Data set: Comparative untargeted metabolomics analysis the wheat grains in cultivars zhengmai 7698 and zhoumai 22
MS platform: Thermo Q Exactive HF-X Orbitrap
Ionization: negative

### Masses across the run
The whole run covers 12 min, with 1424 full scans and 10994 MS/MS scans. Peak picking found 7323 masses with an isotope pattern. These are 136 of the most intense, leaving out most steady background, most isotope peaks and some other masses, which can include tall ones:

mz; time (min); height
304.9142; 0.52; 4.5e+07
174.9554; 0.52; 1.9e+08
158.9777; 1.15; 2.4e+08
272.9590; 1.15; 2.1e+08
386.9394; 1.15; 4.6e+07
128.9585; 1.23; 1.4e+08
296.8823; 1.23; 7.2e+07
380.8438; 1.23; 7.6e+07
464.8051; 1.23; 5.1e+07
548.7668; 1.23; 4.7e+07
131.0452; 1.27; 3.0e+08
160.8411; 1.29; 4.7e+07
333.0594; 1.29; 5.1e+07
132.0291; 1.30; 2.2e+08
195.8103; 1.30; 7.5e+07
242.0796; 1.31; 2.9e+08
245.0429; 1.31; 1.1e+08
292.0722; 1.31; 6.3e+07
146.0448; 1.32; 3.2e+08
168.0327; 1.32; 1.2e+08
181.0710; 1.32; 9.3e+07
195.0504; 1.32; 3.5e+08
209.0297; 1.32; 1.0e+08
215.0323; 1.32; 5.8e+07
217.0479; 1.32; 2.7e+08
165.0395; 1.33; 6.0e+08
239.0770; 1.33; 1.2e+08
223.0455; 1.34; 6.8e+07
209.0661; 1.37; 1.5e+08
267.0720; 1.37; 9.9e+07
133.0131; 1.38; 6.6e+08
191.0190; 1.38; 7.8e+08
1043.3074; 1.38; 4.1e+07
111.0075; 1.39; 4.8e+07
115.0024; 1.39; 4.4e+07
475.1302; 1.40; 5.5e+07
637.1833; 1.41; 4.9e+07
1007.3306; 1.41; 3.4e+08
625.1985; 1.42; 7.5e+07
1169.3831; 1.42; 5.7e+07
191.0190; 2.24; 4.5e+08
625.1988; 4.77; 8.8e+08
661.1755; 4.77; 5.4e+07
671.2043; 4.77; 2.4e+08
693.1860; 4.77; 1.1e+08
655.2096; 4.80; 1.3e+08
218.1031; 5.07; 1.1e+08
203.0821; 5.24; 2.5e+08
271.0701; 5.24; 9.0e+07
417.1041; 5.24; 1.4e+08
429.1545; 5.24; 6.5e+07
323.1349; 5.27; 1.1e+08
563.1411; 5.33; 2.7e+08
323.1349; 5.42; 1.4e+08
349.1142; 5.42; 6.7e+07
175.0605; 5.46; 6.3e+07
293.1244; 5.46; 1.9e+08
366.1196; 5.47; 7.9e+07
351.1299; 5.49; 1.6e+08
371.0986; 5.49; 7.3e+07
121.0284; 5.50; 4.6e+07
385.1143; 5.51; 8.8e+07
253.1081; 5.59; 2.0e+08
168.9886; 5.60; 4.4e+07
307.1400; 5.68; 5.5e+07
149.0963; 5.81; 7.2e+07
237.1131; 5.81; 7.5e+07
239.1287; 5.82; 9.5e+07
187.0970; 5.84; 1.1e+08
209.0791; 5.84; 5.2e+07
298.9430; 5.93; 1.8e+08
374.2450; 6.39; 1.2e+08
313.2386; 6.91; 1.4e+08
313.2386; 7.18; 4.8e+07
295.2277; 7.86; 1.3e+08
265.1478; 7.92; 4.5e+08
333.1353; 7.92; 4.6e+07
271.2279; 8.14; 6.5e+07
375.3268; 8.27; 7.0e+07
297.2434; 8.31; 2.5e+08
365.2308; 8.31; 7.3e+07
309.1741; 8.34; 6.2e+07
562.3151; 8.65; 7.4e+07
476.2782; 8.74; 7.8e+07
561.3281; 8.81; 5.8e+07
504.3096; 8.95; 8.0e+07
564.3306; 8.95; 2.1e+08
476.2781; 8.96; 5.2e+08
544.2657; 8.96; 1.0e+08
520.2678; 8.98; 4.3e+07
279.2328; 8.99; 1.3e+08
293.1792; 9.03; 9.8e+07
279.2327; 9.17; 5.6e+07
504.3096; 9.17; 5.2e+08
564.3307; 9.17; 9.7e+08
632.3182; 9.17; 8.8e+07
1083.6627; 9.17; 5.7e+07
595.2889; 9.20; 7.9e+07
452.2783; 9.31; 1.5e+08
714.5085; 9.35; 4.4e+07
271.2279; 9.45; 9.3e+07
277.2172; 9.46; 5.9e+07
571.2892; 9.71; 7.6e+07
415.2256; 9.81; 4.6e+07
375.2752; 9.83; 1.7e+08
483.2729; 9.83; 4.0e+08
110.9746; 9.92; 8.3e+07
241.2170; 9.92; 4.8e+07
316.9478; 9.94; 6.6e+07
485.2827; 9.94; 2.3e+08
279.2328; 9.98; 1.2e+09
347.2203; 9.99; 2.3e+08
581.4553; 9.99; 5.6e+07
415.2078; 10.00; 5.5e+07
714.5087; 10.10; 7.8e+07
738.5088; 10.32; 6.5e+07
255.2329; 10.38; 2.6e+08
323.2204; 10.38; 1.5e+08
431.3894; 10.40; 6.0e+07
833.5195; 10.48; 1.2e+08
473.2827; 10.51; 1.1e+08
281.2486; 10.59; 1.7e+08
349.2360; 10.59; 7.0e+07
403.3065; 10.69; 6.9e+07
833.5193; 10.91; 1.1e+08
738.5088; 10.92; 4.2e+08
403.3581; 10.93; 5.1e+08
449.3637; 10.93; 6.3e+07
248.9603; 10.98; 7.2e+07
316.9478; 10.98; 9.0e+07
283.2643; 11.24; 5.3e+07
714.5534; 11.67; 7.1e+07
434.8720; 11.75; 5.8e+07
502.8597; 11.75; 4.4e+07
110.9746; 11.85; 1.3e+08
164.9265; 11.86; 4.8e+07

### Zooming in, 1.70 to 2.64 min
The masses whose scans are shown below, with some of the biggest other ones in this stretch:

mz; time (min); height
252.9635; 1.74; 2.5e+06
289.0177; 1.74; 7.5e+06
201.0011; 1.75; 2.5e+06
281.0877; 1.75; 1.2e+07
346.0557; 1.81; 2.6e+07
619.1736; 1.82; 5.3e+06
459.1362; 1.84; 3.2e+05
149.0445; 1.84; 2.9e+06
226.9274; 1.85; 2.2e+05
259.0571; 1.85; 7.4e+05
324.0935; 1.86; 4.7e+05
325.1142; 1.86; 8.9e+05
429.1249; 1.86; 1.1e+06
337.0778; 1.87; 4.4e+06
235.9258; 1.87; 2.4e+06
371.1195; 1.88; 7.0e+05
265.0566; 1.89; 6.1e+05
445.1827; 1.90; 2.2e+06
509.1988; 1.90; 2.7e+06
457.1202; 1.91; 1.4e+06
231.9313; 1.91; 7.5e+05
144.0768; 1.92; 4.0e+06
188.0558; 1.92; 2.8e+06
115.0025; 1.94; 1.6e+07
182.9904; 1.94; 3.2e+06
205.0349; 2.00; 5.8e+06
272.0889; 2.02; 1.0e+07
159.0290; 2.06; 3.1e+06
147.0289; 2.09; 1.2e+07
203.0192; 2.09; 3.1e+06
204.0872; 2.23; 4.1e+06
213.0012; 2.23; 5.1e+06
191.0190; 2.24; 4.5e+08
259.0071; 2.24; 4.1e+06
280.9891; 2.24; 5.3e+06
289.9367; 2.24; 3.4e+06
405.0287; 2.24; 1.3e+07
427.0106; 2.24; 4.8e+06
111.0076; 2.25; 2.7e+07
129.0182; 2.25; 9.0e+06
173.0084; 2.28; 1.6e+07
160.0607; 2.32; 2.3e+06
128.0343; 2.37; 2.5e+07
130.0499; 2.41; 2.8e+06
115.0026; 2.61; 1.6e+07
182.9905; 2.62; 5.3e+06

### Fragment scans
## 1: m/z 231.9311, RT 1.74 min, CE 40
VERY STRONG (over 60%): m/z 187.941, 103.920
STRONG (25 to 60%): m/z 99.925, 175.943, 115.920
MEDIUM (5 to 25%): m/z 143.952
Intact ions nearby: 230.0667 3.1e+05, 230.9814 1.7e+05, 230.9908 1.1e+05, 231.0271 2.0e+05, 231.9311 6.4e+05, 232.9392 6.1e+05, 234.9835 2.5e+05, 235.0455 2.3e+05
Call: Likely inorganic or metal-containing ion. Confidence 0.80.

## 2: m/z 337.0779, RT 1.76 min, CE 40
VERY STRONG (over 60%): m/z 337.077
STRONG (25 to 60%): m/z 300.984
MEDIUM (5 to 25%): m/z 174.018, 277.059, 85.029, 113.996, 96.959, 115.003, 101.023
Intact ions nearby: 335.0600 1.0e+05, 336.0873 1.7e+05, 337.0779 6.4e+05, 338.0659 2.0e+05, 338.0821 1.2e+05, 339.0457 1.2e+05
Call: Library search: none. Formula: undetermined.

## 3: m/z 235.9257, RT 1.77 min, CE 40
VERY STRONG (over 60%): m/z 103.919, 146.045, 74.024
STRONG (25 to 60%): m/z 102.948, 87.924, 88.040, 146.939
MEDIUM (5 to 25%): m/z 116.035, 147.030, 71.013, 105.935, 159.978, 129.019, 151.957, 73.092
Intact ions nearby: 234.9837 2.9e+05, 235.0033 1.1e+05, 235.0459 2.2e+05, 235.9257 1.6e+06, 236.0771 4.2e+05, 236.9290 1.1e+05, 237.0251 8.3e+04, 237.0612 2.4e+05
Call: Likely inorganic or metal-containing ion. This scan alone may not settle the call. Confidence 0.78.

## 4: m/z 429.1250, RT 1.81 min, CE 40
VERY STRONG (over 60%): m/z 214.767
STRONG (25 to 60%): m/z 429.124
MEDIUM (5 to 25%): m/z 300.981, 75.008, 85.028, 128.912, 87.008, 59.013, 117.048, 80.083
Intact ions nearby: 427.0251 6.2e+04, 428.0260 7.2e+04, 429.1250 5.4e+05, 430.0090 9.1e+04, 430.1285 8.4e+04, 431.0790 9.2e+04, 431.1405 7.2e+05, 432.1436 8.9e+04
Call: Tentative composition C15H25O14-. This scan alone may not settle the call. Some main peaks are unassigned, so the spectrum may be mixed.

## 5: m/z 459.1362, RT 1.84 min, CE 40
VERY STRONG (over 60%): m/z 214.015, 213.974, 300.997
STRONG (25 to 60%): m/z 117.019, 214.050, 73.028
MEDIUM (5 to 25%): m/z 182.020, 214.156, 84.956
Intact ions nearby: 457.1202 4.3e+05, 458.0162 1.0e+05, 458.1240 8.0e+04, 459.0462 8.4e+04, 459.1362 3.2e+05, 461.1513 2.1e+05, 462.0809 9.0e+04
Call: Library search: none. Formula: undetermined.

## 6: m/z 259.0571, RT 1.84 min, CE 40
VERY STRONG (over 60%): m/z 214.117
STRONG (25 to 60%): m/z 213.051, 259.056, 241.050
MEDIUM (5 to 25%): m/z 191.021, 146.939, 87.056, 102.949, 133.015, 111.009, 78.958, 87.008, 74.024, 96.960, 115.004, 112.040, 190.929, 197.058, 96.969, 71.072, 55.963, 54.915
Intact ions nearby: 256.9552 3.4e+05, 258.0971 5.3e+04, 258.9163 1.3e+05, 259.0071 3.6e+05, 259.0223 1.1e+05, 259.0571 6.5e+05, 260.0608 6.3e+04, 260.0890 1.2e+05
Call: Tentative composition C9H11N2O7-. This spectrum alone may not be enough to confirm it.

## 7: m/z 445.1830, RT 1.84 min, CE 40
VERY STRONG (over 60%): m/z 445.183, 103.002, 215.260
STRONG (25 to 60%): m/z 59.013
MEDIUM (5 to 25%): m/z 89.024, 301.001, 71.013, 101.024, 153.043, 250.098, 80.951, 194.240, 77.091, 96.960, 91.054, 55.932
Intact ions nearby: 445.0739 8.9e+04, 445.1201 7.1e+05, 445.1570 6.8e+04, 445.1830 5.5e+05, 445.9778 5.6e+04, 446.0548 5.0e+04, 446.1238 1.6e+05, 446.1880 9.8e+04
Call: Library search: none. Formula: undetermined. The spectrum may be mixed.

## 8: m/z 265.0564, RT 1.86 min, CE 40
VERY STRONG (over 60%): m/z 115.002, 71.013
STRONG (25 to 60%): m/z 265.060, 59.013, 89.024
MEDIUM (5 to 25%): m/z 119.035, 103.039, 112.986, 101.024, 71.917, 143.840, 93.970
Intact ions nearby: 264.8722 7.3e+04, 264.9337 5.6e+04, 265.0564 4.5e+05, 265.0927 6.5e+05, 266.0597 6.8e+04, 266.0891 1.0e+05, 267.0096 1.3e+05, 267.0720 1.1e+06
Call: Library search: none. Ranked ion formulas (unconfirmed): C9H13O9- 0.91. If C9H13O9-: fragments: 119.035 C4H7O4-, 115.002 C4H3O4-, 103.039 C4H7O3-, 101.024 C4H5O3-, 89.024 C3H5O3-, 71.013 C3H3O2-, 59.013 C2H3O2-. Precursor loses C6H8O6 to 89.024. The spectrum may be mixed.

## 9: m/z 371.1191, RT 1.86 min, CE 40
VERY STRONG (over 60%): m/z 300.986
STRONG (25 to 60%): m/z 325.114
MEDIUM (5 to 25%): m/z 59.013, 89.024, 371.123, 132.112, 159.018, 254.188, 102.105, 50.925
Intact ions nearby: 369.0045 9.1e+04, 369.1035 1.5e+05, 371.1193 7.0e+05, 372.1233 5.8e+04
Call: The ion is C13H23O12-. This ion alone may not settle the call. Some main peaks are unassigned, so the spectrum may be mixed.

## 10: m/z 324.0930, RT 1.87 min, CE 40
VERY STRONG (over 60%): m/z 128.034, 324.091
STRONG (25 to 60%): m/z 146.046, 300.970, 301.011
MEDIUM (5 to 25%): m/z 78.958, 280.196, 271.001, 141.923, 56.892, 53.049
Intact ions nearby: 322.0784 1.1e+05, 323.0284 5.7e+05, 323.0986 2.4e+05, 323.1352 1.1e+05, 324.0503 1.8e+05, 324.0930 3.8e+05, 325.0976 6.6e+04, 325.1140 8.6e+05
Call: Tentative composition C11H18NO10-. This scan alone may not settle the call.

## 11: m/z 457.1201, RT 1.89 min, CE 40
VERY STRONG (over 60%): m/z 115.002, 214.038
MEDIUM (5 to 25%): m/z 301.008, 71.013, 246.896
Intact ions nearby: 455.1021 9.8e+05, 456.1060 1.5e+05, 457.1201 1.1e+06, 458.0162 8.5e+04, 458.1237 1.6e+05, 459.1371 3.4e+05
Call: Tentative composition C16H25O15-. Confidence 0.85.
Chance of each structure for C16H26O15 [M-H]-: O=C(O)CC(O)C(=O)OCC1OC(O)C(O)C(O)C1OC1OC(CO)C(O)C(O)C1O, p=10%; O=CC(OC1OC(CO)C(O)C(O)C1O)(OC1OC(CO)C(O)C(O)C1O)C(=O)CO, p=5%; something else, p=85%
Annotated peaks: 71.013 C3H3O2-; 115.002 C4H3O4-

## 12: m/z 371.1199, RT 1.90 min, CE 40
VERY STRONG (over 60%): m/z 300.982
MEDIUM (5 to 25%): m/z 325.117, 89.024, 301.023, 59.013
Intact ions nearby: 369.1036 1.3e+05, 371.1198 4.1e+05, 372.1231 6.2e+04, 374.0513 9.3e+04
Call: Tentative composition C13H23O12-. This ion alone may not settle the call. Some main peaks are unassigned, so the spectrum may be mixed.

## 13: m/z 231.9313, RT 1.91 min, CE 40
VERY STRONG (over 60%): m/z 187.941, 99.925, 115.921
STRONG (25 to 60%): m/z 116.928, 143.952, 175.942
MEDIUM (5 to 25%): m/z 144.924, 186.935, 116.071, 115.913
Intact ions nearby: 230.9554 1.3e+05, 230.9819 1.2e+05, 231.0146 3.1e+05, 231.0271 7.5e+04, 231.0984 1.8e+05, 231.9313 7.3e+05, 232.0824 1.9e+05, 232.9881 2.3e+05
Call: Likely inorganic or metal-containing ion. Confidence 0.80.

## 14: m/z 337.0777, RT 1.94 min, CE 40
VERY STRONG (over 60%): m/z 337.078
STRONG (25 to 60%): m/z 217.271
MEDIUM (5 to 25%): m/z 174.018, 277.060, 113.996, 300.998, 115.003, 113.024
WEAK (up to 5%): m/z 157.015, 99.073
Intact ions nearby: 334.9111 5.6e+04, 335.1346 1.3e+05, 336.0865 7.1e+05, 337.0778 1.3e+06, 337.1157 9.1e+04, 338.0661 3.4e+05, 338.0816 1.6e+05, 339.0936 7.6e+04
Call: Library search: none. Formula: undetermined.

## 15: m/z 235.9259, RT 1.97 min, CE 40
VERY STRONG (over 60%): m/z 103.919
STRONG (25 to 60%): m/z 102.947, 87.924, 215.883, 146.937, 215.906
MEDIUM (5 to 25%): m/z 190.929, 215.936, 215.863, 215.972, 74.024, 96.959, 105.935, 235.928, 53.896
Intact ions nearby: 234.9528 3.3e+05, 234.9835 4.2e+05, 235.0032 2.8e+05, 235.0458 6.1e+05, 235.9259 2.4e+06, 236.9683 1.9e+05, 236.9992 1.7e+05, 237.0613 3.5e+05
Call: Likely inorganic or metal-containing ion. Confidence 0.80.

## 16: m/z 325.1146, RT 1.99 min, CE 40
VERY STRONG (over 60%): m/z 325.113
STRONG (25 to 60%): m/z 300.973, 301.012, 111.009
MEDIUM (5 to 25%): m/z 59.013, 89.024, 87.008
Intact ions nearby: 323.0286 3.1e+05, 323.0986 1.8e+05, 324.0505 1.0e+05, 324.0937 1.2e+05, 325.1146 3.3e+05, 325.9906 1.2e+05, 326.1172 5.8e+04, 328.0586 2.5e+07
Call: Tentative composition C12H21O10-. This scan alone may not settle the call.

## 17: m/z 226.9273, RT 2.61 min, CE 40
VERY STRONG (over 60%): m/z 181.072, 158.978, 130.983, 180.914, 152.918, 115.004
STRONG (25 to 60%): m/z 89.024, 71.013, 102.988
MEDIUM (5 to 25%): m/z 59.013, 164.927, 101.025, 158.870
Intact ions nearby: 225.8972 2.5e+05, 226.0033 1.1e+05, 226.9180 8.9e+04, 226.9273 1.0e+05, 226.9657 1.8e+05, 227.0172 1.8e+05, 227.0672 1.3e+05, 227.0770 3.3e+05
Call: Likely inorganic or metal-containing ion. Confidence 0.80. The spectrum may be mixed.

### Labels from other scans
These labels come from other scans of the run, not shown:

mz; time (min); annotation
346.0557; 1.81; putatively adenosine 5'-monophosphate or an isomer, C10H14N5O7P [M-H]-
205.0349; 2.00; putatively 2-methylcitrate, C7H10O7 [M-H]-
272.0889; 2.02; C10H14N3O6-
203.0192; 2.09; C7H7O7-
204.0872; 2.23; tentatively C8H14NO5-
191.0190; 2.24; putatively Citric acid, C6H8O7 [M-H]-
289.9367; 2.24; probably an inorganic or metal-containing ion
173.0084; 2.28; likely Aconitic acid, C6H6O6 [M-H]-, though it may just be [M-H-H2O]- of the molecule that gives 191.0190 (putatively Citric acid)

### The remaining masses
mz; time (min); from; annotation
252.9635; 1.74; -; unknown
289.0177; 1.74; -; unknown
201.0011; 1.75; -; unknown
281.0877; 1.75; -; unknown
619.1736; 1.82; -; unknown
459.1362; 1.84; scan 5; unknown
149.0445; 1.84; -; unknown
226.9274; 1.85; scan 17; probably an inorganic or metal-containing ion
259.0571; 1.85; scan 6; tentatively C9H11N2O7-
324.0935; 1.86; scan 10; tentatively C11H18NO10-
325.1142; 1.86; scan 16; tentatively C12H21O10-
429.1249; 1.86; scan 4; tentatively C15H25O14- (the spectrum may be mixed)
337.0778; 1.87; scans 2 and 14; unknown
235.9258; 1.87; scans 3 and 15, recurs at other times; probably an inorganic or metal-containing ion (perhaps background, or a peak's tail)
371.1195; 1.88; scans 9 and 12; probably C13H23O12- (the spectrum may be mixed)
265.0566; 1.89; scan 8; unknown
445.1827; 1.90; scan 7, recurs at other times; unknown (perhaps background, or a peak's tail)
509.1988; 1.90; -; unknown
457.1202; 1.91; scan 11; tentatively C16H25O15-
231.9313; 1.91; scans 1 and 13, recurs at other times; probably an inorganic or metal-containing ion (perhaps background, or a peak's tail)
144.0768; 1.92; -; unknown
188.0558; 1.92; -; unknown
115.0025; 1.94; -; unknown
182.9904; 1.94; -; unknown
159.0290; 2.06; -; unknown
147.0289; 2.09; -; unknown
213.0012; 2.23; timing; probably [M+Na-2H]- of the molecule that gives 191.0190 (putatively Citric acid)
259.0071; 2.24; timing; probably [M-H+HCOONa]- of the molecule that gives 191.0190 (putatively Citric acid)
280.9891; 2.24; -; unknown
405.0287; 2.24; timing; probably [2M+Na-2H]- of the molecule that gives 191.0190 (putatively Citric acid)
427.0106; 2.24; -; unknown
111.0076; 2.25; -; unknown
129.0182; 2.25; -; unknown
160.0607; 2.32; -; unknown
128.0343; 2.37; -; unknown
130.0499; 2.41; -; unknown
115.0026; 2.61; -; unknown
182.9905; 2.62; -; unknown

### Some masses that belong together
- At 2.24 min, 4 masses probably come from one molecule, putatively Citric acid (C6H8O7): 191.0190 [M-H]-, 213.0012 [M+Na-2H]-, 259.0071 [M-H+HCOONa]- and 405.0287 [2M+Na-2H]-.